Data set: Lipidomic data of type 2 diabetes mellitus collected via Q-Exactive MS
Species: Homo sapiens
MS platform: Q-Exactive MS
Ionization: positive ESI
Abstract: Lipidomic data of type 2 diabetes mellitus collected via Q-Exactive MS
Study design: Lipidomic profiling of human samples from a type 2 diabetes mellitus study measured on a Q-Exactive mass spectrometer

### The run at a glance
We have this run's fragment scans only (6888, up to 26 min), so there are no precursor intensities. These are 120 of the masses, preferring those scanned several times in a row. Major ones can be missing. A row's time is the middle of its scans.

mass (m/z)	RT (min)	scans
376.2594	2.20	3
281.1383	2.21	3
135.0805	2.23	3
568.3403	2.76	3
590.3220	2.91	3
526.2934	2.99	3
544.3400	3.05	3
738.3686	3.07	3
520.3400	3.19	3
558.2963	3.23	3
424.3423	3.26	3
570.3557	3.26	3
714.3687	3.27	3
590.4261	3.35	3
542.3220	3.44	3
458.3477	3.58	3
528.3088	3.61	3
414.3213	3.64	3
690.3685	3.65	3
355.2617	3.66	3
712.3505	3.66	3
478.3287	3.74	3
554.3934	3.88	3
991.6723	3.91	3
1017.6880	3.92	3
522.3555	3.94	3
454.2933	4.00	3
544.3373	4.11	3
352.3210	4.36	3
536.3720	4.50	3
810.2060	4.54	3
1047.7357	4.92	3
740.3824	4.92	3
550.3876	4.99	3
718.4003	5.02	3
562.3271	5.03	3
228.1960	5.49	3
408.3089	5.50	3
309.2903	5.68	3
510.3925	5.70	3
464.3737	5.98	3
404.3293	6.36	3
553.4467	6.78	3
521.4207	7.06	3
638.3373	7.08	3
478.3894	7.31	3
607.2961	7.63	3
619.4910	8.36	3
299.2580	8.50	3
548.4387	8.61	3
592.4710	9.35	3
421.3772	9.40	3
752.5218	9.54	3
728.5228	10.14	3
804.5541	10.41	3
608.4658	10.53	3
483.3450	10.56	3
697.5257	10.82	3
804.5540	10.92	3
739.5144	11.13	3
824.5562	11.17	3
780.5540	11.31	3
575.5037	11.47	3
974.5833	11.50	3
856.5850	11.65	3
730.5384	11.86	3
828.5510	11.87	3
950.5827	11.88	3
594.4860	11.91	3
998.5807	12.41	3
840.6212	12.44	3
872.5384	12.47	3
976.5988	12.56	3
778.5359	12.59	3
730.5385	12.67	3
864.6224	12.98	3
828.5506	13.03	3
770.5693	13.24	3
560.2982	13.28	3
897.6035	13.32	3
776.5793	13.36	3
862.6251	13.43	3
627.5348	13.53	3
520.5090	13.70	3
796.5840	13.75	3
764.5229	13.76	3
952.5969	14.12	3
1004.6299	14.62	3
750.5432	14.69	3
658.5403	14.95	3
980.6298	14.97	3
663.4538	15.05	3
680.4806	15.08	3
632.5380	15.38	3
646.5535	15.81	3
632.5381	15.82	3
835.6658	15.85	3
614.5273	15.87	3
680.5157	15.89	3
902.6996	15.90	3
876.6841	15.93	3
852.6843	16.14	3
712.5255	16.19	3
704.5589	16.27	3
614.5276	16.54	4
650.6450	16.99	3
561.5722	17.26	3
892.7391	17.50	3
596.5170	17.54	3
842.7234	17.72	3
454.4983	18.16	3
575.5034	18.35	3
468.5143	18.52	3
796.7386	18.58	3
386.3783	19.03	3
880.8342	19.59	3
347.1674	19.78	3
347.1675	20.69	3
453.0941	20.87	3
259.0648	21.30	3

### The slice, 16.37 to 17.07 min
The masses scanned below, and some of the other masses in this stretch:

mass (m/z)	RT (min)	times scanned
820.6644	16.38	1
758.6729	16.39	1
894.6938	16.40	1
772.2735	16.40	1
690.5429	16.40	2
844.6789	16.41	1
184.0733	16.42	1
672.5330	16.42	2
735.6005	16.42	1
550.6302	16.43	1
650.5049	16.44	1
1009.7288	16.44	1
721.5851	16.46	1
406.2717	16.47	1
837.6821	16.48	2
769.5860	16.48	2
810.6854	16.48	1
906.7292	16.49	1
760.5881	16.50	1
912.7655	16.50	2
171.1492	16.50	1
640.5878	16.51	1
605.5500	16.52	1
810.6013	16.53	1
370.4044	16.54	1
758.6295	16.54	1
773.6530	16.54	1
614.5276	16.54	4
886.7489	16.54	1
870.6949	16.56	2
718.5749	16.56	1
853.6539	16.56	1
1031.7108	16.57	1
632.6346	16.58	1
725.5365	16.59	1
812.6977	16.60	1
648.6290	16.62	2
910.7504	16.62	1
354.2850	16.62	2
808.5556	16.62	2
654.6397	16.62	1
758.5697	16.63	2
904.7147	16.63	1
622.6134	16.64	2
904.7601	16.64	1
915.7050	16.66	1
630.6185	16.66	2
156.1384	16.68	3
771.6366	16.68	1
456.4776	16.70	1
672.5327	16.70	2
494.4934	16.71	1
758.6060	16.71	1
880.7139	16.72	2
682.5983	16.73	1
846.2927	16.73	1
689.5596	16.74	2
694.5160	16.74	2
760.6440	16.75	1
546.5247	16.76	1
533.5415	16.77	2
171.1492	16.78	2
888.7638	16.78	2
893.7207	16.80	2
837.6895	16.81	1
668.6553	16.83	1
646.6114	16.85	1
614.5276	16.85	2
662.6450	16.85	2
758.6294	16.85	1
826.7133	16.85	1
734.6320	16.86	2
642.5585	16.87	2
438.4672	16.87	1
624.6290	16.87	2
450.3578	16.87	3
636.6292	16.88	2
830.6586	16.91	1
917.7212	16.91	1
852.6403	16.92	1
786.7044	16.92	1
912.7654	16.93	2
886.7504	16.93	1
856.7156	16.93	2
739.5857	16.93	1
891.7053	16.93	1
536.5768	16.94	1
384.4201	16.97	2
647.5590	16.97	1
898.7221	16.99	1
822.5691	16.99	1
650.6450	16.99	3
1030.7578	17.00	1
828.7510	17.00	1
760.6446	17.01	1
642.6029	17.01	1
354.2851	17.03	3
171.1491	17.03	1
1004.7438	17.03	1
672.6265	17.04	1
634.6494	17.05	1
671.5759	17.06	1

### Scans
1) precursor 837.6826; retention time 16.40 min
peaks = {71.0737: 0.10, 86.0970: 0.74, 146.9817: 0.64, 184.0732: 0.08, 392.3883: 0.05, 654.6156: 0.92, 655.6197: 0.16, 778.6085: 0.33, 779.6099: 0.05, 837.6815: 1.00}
The ion is C47H95N2NaO6P+. Likely class: Sphingolipids.
Peak assignments:
  86.0970: C5H12N+
  392.3883: C24H51NNaO+
  837.6815: C47H95N2NaO6P+ (precursor)

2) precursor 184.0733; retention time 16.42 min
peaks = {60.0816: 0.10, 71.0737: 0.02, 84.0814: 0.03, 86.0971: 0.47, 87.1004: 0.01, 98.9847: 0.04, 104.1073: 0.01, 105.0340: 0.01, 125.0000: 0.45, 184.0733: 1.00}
The ion is C5H15NO4P+.
Peak assignments:
  60.0816: C3H10N+
  84.0814: C5H10N+
  86.0971: C5H12N+
  98.9847: H4O4P+
  125.0000: C2H6O4P+
  184.0733: C5H15NO4P+ (precursor)

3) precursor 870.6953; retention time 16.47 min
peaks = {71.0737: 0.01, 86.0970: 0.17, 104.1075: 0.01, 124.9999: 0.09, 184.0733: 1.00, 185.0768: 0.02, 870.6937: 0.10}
[M+H]+ of PC 42:2, C50H96NO8P (rule-based lipid annotation).
Peak assignments:
  86.0970: C5H12N+
  124.9999: C2H6O4P+
  184.0733: C5H15NO4P+
  870.6937: C50H97NO8P+ (precursor)

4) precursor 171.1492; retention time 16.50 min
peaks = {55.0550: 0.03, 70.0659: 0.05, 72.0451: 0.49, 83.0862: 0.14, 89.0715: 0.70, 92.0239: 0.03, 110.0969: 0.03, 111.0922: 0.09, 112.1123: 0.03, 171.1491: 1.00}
Likely formula C9H18N2O ([M+H]+, ion C9H19N2O+).
Candidates for C9H18N2O [M+H]+, with the chance of each:
  3-Cyclohexyl-1,1-dimethylurea, CN(C)C(=O)NC1CCCCC1, p=0.28
  none of these, p=0.72
Peak assignments:
  55.0550: C4H7+
  70.0659: C4H8N+
  72.0451: C3H6NO+
  83.0862: C6H11+
  89.0715: C3H9N2O+
  110.0969: C7H12N+
  111.0922: C6H11N2+
  112.1123: C7H14N+
  171.1491: C9H19N2O+ (precursor)

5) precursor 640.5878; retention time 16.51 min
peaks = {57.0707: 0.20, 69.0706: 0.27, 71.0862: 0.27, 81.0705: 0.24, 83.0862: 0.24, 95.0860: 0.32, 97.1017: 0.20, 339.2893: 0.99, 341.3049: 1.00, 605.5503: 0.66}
Level 3: DG 18:0_18:1 | C39H74O5 | [M+NH4]+.
Peak assignments:
  57.0707: C4H9+
  69.0706: C5H9+
  71.0862: C5H11+
  81.0705: C6H9+
  83.0862: C6H11+
  95.0860: C7H11+
  97.1017: C7H13+

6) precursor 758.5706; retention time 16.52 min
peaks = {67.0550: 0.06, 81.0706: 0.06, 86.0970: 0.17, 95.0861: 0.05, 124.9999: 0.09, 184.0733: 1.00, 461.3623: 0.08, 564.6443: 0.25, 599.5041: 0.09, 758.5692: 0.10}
Level 3: PC 34:2 | C42H80NO8P | [M+H]+.
Peak assignments:
  67.0550: C5H7+
  81.0706: C6H9+
  86.0970: C5H12N+
  95.0861: C7H11+
  124.9999: C2H6O4P+
  184.0733: C5H15NO4P+
  599.5041: C39H67O4+
  758.5692: C42H81NO8P+ (precursor)

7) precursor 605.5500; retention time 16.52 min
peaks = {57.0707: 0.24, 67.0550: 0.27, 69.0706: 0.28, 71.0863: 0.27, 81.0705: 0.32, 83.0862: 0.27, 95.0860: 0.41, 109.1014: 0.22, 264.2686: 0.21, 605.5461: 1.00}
Comes out with scan 5, and the two masses fit one molecule, C39H74O5, as [M+NH4]+ there and [M+H-H2O]+ here. From this scan alone: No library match. Candidate ion formulas, none certain: C39H73O4+, score 0.79. If right, neutral C39H72O4, [M+H]+. Under C39H73O4+: assigned product ions: 109.1014 C8H13+, 95.0860 C7H11+, 83.0862 C6H11+, 81.0705 C6H9+, 71.0863 C5H11+, 69.0706 C5H9+, 67.0550 C5H7+, 57.0707 C4H9+.

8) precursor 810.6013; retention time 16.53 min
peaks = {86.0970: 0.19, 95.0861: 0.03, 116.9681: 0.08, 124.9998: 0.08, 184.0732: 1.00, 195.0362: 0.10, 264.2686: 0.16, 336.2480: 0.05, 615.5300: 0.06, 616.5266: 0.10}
Likely formula C46H84NO8P ([M+H]+, ion C46H85NO8P+). Likely class: Glycerophospholipids.
Peak assignments:
  86.0970: C5H12N+
  124.9998: C2H6O4P+
  184.0732: C5H15NO4P+

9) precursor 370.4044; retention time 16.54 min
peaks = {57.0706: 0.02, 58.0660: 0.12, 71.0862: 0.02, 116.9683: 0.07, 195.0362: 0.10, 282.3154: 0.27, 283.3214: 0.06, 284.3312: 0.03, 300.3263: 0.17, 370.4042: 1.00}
The ion is C24H52NO+.

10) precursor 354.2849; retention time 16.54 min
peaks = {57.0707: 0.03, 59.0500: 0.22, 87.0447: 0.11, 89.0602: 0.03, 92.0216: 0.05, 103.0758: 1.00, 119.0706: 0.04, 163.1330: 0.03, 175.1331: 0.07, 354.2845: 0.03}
Likely formula C17H36O6 ([M+NH4]+, ion C17H40NO6+). Likely class: Organooxygen compounds.
Candidates for C17H36O6 [M+NH4]+, with the chance of each:
  CCCCOCCOCCOCOCCOCCOCCCC, p=0.42
  none of these, p=0.58
Peak assignments:
  59.0500: C3H7O+
  87.0447: C4H7O2+
  103.0758: C5H11O2+
  175.1331: C9H19O3+
  354.2845: C17H40NO6+ (precursor)

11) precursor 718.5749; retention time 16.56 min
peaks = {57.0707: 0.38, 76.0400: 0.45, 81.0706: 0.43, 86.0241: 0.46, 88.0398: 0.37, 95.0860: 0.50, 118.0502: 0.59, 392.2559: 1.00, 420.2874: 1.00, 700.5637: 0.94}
Best ion formula, uncertain: C45H77NNaO4+. This ion alone may not settle the call.
Peak assignments:
  57.0707: C4H9+
  76.0400: C2H6NO2+
  81.0706: C6H9+
  86.0241: C3H4NO2+
  88.0398: C3H6NO2+
  95.0860: C7H11+
  118.0502: C4H8NO3+

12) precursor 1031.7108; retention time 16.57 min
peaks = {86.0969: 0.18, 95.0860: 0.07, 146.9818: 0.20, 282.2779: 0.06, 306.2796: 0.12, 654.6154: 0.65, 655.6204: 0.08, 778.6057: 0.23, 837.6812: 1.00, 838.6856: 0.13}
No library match. Formula: undetermined. Low-mass fragments fit 95.0860 C7H11+, 86.0969 C5H12N+.

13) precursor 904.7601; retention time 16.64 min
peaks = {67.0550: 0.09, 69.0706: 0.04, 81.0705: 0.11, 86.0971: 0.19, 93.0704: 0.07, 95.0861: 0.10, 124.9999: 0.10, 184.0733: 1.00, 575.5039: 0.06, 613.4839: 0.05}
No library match. Formula: undetermined. Low-mass fragments fit 95.0861 C7H11+, 93.0704 C7H9+, 86.0971 C5H12N+, 81.0705 C6H9+, 67.0550 C5H7+.

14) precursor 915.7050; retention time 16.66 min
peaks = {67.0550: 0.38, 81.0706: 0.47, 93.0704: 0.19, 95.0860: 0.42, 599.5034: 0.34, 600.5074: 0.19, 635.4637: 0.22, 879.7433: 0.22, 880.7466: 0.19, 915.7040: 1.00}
Likely formula C57H96O7 ([M+Na]+, ion C57H96NaO7+).
Peak assignments:
  67.0550: C5H7+
  81.0706: C6H9+
  93.0704: C7H9+
  95.0860: C7H11+
  599.5034: C37H68NaO4+
  915.7040: C57H96NaO7+ (precursor)

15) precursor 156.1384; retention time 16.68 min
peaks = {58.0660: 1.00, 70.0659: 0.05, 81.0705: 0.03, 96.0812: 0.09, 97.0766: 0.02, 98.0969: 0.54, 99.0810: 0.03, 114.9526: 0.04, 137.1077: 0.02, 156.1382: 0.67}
[M+H]+ of C9H17NO; best candidate, uncertain: Triacetonamine, CC1(C)CC(=O)CC(C)(C)N1.
Candidates for C9H17NO [M+H]+, with the chance of each:
  Triacetonamine, CC1(C)CC(=O)CC(C)(C)N1, p=0.66
  none of these, p=0.34
Peak assignments:
  58.0660: C3H8N+
  70.0659: C4H8N+
  96.0812: C6H10N+
  98.0969: C6H12N+
  156.1382: C9H18NO+ (precursor)

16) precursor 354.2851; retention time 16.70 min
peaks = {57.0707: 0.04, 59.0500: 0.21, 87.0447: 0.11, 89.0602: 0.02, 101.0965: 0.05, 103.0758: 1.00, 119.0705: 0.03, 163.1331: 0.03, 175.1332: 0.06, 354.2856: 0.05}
Likely formula C17H36O6 ([M+NH4]+, ion C17H40NO6+). Likely class: Organooxygen compounds.
Candidates for C17H36O6 [M+NH4]+, with the chance of each:
  CCCCOCCOCCOCOCCOCCOCCCC, p=0.42
  none of these, p=0.58
Peak assignments:
  59.0500: C3H7O+
  87.0447: C4H7O2+
  101.0965: C6H13O+
  103.0758: C5H11O2+
  175.1332: C9H19O3+
  354.2856: C17H40NO6+ (precursor)

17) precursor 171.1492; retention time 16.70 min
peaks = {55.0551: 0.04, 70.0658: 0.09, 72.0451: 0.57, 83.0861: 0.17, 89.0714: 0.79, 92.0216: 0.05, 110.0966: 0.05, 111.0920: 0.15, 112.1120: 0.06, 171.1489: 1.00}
Likely formula C9H18N2O ([M+H]+, ion C9H19N2O+).
Candidates for C9H18N2O [M+H]+, with the chance of each:
  3-Cyclohexyl-1,1-dimethylurea, CN(C)C(=O)NC1CCCCC1, p=0.28
  none of these, p=0.72
Peak assignments:
  55.0551: C4H7+
  70.0658: C4H8N+
  72.0451: C3H6NO+
  83.0861: C6H11+
  89.0714: C3H9N2O+
  110.0966: C7H12N+
  111.0920: C6H11N2+
  112.1120: C7H14N+
  171.1489: C9H19N2O+ (precursor)

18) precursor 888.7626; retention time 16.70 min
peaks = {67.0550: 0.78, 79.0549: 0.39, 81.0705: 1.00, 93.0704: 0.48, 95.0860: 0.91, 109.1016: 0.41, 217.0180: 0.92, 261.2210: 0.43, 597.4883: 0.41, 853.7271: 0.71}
Best ion formula, uncertain: C55H102NO7+.
Peak assignments:
  67.0550: C5H7+
  79.0549: C6H7+
  81.0705: C6H9+
  93.0704: C7H9+
  95.0860: C7H11+
  109.1016: C8H13+

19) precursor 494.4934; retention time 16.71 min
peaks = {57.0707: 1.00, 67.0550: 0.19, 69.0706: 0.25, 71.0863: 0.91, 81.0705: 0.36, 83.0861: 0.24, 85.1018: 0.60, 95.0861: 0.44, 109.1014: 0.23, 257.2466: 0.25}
Best ion formula, uncertain: C32H64NO2+.
Peak assignments:
  57.0707: C4H9+
  67.0550: C5H7+
  69.0706: C5H9+
  71.0863: C5H11+
  81.0705: C6H9+
  83.0861: C6H11+
  85.1018: C6H13+
  95.0861: C7H11+
  109.1014: C8H13+

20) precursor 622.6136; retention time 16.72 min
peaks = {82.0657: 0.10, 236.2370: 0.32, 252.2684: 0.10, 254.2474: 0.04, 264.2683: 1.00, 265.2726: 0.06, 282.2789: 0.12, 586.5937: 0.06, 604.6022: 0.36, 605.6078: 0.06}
Level 3: Cer 40:1;O2 | C40H79NO3 | [M+H]+.
Peak assignments:
  82.0657: C5H8N+
  586.5937: C40H76NO+

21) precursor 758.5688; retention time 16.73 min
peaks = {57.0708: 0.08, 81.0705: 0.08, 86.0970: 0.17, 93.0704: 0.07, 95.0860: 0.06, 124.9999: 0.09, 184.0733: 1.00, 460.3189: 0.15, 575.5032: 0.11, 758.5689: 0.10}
phosphatidylcholine; PC 34:2; C42H80NO8P; [M+H]+.
Peak assignments:
  57.0708: C4H9+
  81.0705: C6H9+
  86.0970: C5H12N+
  93.0704: C7H9+
  95.0860: C7H11+
  124.9999: C2H6O4P+
  184.0733: C5H15NO4P+
  460.3189: C24H47NO5P+
  758.5689: C42H81NO8P+ (precursor)

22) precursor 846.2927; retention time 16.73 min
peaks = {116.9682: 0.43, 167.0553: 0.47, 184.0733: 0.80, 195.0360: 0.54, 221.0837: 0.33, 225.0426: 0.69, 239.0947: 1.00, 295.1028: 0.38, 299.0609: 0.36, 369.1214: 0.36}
Likely siloxane background ion. This scan alone may not settle the call.

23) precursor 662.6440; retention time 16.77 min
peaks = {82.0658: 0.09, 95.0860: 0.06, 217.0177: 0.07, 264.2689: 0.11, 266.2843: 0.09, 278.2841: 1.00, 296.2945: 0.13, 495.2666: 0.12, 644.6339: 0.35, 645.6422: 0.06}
The ion is C43H84NO3+.

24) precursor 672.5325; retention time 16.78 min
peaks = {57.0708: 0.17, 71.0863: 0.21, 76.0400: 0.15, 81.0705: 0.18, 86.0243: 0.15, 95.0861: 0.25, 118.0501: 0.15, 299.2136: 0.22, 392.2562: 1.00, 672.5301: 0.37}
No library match. Formula: undetermined. Low-mass fragments fit 118.0501 C4H8NO3+, 95.0861 C7H11+, 86.0243 C3H4NO2+, 81.0705 C6H9+, 76.0400 C2H6NO2+, 71.0863 C5H11+.

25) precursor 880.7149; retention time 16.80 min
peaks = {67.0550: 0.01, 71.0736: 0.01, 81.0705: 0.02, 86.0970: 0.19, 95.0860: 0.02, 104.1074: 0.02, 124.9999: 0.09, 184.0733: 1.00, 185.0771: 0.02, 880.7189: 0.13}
[M+H]+ of PC O-44:4, C52H98NO7P (rule-based lipid annotation).
Peak assignments:
  86.0970: C5H12N+
  124.9999: C2H6O4P+
  184.0733: C5H15NO4P+
  880.7189: C52H99NO7P+ (precursor)

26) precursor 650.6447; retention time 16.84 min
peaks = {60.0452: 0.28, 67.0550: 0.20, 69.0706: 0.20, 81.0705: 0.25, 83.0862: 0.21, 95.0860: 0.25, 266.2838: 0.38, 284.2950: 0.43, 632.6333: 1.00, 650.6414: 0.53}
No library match. Formula: undetermined. Low-mass fragments fit 95.0860 C7H11+, 83.0862 C6H11+, 81.0705 C6H9+, 69.0706 C5H9+, 67.0550 C5H7+.

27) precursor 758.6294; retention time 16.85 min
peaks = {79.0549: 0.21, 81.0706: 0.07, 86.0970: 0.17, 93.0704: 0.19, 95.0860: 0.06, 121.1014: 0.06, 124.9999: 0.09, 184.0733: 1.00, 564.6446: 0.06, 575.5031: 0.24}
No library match. Formula: undetermined. Low-mass fragments fit 121.1014 C9H13+, 95.0860 C7H11+, 93.0704 C7H9+, 86.0970 C5H12N+, 81.0706 C6H9+, 79.0549 C6H7+.

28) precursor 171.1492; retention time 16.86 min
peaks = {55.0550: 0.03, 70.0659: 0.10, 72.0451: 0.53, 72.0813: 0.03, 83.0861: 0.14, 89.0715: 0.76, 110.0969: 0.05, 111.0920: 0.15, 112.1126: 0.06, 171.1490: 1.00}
Likely formula C9H18N2O ([M+H]+, ion C9H19N2O+).
Candidates for C9H18N2O [M+H]+, with the chance of each:
  3-Cyclohexyl-1,1-dimethylurea, CN(C)C(=O)NC1CCCCC1, p=0.28
  none of these, p=0.72
Peak assignments:
  55.0550: C4H7+
  70.0659: C4H8N+
  72.0451: C3H6NO+
  83.0861: C6H11+
  89.0715: C3H9N2O+
  110.0969: C7H12N+
  111.0920: C6H11N2+
  112.1126: C7H14N+
  171.1490: C9H19N2O+ (precursor)

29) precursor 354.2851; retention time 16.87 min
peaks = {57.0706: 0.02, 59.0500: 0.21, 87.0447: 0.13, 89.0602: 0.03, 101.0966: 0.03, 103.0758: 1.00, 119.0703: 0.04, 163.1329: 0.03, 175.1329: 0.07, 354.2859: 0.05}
Likely formula C17H36O6 ([M+NH4]+, ion C17H40NO6+). Likely class: Organooxygen compounds.
Candidates for C17H36O6 [M+NH4]+, with the chance of each:
  CCCCOCCOCCOCOCCOCCOCCCC, p=0.42
  none of these, p=0.58
Peak assignments:
  59.0500: C3H7O+
  87.0447: C4H7O2+
  103.0758: C5H11O2+
  175.1329: C9H19O3+
  354.2859: C17H40NO6+ (precursor)

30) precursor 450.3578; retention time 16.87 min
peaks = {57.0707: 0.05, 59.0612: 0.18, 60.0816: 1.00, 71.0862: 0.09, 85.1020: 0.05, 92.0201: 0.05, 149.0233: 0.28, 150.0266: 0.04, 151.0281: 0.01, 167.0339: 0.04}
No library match. Formula: undetermined. Low-mass fragments fit 85.1020 C6H13+, 71.0862 C5H11+.

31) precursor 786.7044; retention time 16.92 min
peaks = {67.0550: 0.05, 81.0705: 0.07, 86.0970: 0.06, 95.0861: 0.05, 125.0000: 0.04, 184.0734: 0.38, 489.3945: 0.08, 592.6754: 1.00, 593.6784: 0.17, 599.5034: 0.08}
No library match. Formula: undetermined. Low-mass fragments fit 86.0970 C5H12N+, 81.0705 C6H9+, 67.0550 C5H7+.

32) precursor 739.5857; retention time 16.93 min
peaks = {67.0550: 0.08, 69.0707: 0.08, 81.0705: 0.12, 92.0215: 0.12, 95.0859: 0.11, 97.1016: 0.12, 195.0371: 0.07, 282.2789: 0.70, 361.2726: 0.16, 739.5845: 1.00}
The ion is C45H80NaO6+. This ion alone may not settle the call.

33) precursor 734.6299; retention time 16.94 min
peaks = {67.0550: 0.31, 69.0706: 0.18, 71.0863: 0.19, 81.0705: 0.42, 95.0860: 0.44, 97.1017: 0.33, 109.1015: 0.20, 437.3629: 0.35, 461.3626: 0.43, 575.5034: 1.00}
Lipid: TG 42:3 (C45H80O6, [M+NH4]+).
Peak assignments:
  67.0550: C5H7+
  69.0706: C5H9+
  71.0863: C5H11+
  81.0705: C6H9+
  95.0860: C7H11+
  97.1017: C7H13+
  109.1015: C8H13+
  437.3629: C27H49O4+

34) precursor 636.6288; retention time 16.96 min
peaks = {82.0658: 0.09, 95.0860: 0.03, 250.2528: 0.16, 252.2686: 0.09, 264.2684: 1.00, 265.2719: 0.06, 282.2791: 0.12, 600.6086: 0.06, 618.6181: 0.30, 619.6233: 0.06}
Lipid: Cer 18:1;O2/23:0 (C41H81NO3, [M+H]+). Double-bond positions are not determined.
Peak assignments:
  82.0658: C5H8N+
  252.2686: C17H34N+
  600.6086: C41H78NO+

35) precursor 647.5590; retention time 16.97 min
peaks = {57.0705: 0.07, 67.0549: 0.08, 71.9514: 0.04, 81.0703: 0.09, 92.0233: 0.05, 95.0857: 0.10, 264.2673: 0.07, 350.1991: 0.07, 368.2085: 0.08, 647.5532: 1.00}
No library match. Formula: undetermined. Low-mass fragments fit 95.0857 C7H11+, 81.0703 C6H9+, 67.0549 C5H7+, 57.0705 C4H9+.

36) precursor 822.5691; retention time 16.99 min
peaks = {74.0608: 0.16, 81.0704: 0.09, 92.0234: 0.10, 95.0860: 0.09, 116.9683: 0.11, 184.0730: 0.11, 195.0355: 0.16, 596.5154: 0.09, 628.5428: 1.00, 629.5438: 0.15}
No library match. Formula: undetermined. Low-mass fragments fit 95.0860 C7H11+, 81.0704 C6H9+, 74.0608 C3H8NO+.

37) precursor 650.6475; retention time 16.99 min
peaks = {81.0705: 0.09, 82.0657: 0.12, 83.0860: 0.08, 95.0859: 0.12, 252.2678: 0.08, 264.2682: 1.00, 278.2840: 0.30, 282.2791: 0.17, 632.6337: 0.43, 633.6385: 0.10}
Fragments are those of a ceramide. Mass fits Cer 42:1;O2, C42H83NO3, as [M+H]+.
Peak assignments:
  81.0705: C6H9+
  82.0657: C5H8N+
  83.0860: C6H11+
  95.0859: C7H11+

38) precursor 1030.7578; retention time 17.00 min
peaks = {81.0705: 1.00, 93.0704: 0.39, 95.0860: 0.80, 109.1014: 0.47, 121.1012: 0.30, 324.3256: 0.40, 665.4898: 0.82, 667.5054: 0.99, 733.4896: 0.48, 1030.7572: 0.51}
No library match. Formula: undetermined. Low-mass fragments fit 121.1012 C9H13+, 109.1014 C8H13+, 95.0860 C7H11+, 93.0704 C7H9+, 81.0705 C6H9+.

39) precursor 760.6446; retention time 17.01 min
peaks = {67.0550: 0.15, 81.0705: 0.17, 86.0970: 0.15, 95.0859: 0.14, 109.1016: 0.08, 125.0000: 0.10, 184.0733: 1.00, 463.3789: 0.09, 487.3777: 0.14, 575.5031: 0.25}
Precursor ion composition C47H86NO6+; no structure assigned.
Peak assignments:
  67.0550: C5H7+
  81.0705: C6H9+
  86.0970: C5H12N+
  95.0859: C7H11+
  109.1016: C8H13+
  463.3789: C29H51O4+

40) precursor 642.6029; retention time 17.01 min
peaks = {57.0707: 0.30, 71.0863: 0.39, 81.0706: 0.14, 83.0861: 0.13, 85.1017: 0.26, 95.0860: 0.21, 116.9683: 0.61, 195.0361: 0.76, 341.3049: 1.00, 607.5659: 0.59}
The ion is C39H80NO5+.

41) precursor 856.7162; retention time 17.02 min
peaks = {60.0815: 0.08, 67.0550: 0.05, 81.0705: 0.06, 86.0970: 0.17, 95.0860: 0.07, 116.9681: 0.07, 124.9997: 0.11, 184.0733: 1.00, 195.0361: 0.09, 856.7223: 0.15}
ether phosphatidylcholine; PC O-42:2; C50H98NO7P; [M+H]+. Only the total of carbons and double bonds is known.
Peak assignments:
  60.0815: C3H10N+
  67.0550: C5H7+
  81.0705: C6H9+
  86.0970: C5H12N+
  95.0860: C7H11+
  124.9997: C2H6O4P+
  184.0733: C5H15NO4P+
  856.7223: C50H99NO7P+ (precursor)

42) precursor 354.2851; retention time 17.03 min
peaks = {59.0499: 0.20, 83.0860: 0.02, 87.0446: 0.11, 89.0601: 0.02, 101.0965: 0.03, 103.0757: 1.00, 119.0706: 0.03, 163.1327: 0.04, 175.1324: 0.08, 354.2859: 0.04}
Likely formula C17H36O6 ([M+NH4]+, ion C17H40NO6+). Likely class: Organooxygen compounds.
Candidates for C17H36O6 [M+NH4]+, with the chance of each:
  CCCCOCCOCCOCOCCOCCOCCCC, p=0.42
  none of these, p=0.58
Peak assignments:
  59.0499: C3H7O+
  87.0446: C4H7O2+
  103.0757: C5H11O2+
  354.2859: C17H40NO6+ (precursor)

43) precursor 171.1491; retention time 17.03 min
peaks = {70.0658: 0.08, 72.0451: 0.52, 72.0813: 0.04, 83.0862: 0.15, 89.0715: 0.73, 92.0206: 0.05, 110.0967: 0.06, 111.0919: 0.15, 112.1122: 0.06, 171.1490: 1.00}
Likely formula C9H18N2O ([M+H]+, ion C9H19N2O+).
Candidates for C9H18N2O [M+H]+, with the chance of each:
  3-Cyclohexyl-1,1-dimethylurea, CN(C)C(=O)NC1CCCCC1, p=0.28
  none of these, p=0.72
Peak assignments:
  70.0658: C4H8N+
  72.0451: C3H6NO+
  72.0813: C4H10N+
  83.0862: C6H11+
  89.0715: C3H9N2O+
  110.0967: C7H12N+
  111.0919: C6H11N2+
  112.1122: C7H14N+
  171.1490: C9H19N2O+ (precursor)

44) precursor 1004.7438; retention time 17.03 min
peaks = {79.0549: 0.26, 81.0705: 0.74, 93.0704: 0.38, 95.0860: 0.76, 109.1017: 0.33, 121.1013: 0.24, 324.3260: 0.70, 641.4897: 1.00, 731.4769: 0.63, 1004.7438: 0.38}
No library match. Formula: undetermined. Low-mass fragments fit 121.1013 C9H13+, 109.1017 C8H13+, 95.0860 C7H11+, 93.0704 C7H9+, 81.0705 C6H9+, 79.0549 C6H7+.

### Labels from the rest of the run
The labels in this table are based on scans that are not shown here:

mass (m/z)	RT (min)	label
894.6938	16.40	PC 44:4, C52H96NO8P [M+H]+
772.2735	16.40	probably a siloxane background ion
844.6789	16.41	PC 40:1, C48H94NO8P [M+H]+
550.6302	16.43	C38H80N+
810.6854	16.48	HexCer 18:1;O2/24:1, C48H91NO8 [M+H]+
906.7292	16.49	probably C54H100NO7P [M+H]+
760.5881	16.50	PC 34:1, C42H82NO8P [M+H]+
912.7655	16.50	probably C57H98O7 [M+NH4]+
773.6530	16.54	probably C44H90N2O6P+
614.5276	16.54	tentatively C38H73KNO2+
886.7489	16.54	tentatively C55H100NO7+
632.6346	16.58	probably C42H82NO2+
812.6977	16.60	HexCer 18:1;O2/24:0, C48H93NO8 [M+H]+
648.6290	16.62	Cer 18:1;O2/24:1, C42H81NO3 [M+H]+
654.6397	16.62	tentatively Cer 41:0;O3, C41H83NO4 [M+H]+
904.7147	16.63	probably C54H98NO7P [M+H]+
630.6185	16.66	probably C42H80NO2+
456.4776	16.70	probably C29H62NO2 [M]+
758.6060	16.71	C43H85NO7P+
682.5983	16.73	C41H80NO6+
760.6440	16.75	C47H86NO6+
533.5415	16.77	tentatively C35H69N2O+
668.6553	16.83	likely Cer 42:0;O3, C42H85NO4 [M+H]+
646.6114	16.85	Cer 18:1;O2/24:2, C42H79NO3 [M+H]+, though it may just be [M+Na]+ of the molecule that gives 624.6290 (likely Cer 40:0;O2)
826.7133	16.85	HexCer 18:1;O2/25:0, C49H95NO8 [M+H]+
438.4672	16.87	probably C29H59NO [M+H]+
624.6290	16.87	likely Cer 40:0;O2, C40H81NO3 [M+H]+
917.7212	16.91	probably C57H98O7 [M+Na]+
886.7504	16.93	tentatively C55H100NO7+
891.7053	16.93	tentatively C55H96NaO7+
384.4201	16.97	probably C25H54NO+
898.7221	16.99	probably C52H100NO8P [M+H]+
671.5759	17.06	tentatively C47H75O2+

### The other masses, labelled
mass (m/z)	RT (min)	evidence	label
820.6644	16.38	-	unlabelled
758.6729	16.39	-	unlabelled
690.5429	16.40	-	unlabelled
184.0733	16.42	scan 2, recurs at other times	C5H15NO4P+ (perhaps background, or a peak's tail)
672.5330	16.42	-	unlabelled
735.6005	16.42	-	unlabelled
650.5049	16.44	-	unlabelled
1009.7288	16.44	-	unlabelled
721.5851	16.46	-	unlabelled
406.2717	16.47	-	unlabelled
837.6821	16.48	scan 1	C47H95N2NaO6P+
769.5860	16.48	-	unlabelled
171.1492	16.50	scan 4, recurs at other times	probably C9H18N2O [M+H]+ (perhaps background, or a peak's tail)
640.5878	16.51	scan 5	DG 18:0_18:1, C39H74O5 [M+NH4]+
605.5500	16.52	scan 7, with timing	probably [M+H-H2O]+ of the molecule that gives 640.5878 (DG 18:0_18:1)
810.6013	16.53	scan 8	probably C46H84NO8P [M+H]+
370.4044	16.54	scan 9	probably C24H52NO+
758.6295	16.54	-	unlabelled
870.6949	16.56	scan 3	PC 42:2, C50H96NO8P [M+H]+
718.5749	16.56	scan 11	tentatively C45H77NNaO4+
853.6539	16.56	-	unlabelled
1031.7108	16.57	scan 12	unlabelled
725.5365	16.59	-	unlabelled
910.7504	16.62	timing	probably [M+NH4]+ of the molecule that gives 915.7050 (C57H96O7)
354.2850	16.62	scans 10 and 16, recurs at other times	probably C17H36O6 [M+NH4]+ (perhaps background, or a peak's tail)
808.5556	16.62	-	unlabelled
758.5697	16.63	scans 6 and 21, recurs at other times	PC 34:2, C42H80NO8P [M+H]+ (perhaps background, or a peak's tail)
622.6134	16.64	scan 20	Cer 40:1;O2, C40H79NO3 [M+H]+
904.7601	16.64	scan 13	unlabelled
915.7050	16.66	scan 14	probably C57H96O7 [M+Na]+
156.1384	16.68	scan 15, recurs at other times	tentatively Triacetonamine, C9H17NO [M+H]+, usually a lab contaminant (perhaps background, or a peak's tail)
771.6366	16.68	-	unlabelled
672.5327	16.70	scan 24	unlabelled
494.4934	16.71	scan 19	tentatively C32H64NO2+
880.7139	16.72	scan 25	PC O-44:4, C52H98NO7P [M+H]+
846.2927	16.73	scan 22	probably a siloxane background ion
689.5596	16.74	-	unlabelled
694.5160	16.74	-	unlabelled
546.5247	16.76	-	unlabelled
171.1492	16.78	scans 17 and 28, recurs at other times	probably C9H18N2O [M+H]+ (perhaps background, or a peak's tail)
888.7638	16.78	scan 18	tentatively C55H102NO7+
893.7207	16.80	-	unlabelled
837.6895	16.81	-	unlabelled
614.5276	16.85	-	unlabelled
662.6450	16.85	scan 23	probably C43H84NO3+
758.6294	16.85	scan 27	unlabelled
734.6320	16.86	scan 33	TG 42:3, C45H80O6 [M+NH4]+
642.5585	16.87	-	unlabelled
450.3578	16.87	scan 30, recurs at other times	unlabelled (perhaps background, or a peak's tail)
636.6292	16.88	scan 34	Cer 18:1;O2/23:0, C41H81NO3 [M+H]+
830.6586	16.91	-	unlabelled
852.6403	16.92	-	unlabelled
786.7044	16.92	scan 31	unlabelled
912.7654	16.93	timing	probably [M+NH4]+ of the molecule that gives 917.7212 (C57H98O7)
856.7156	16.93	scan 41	PC O-42:2, C50H98NO7P [M+H]+
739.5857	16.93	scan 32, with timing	probably [M+Na]+ of the molecule that gives 734.6320 (TG 42:3)
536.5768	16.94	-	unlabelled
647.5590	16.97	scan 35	unlabelled
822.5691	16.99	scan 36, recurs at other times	unlabelled (perhaps background, or a peak's tail)
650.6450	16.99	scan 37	Cer 42:1;O2, C42H83NO3 [M+H]+
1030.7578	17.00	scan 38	unlabelled
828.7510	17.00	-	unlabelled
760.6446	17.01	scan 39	C47H86NO6+
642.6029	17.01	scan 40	probably C39H80NO5+
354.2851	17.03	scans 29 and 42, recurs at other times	probably C17H36O6 [M+NH4]+ (perhaps background, or a peak's tail)
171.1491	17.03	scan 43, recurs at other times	probably C9H18N2O [M+H]+ (perhaps background, or a peak's tail)
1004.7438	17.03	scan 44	unlabelled
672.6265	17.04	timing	probably [M+Na]+ of the molecule that gives 650.6450 (Cer 42:1;O2)
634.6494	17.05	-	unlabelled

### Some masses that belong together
- At 16.51 min, 2 masses probably come from one molecule, DG 18:0_18:1 (C39H74O5): 640.5878 [M+NH4]+ and 605.5500 [M+H-H2O]+.
- At 16.66 min, 2 masses probably come from one molecule, C57H96O7: 915.7050 [M+Na]+ and 910.7504 [M+NH4]+.
- At 16.86 min, 2 masses probably come from one molecule, TG 42:3 (C45H80O6): 734.6320 [M+NH4]+ and 739.5857 [M+Na]+.
- At 16.91 min, 2 masses probably come from one molecule, C57H98O7: 917.7212 [M+Na]+ and 912.7654 [M+NH4]+.
- At 16.99 min, 2 masses probably come from one molecule, Cer 42:1;O2 (C42H83NO3): 650.6450 [M+H]+ and 672.6265 [M+Na]+.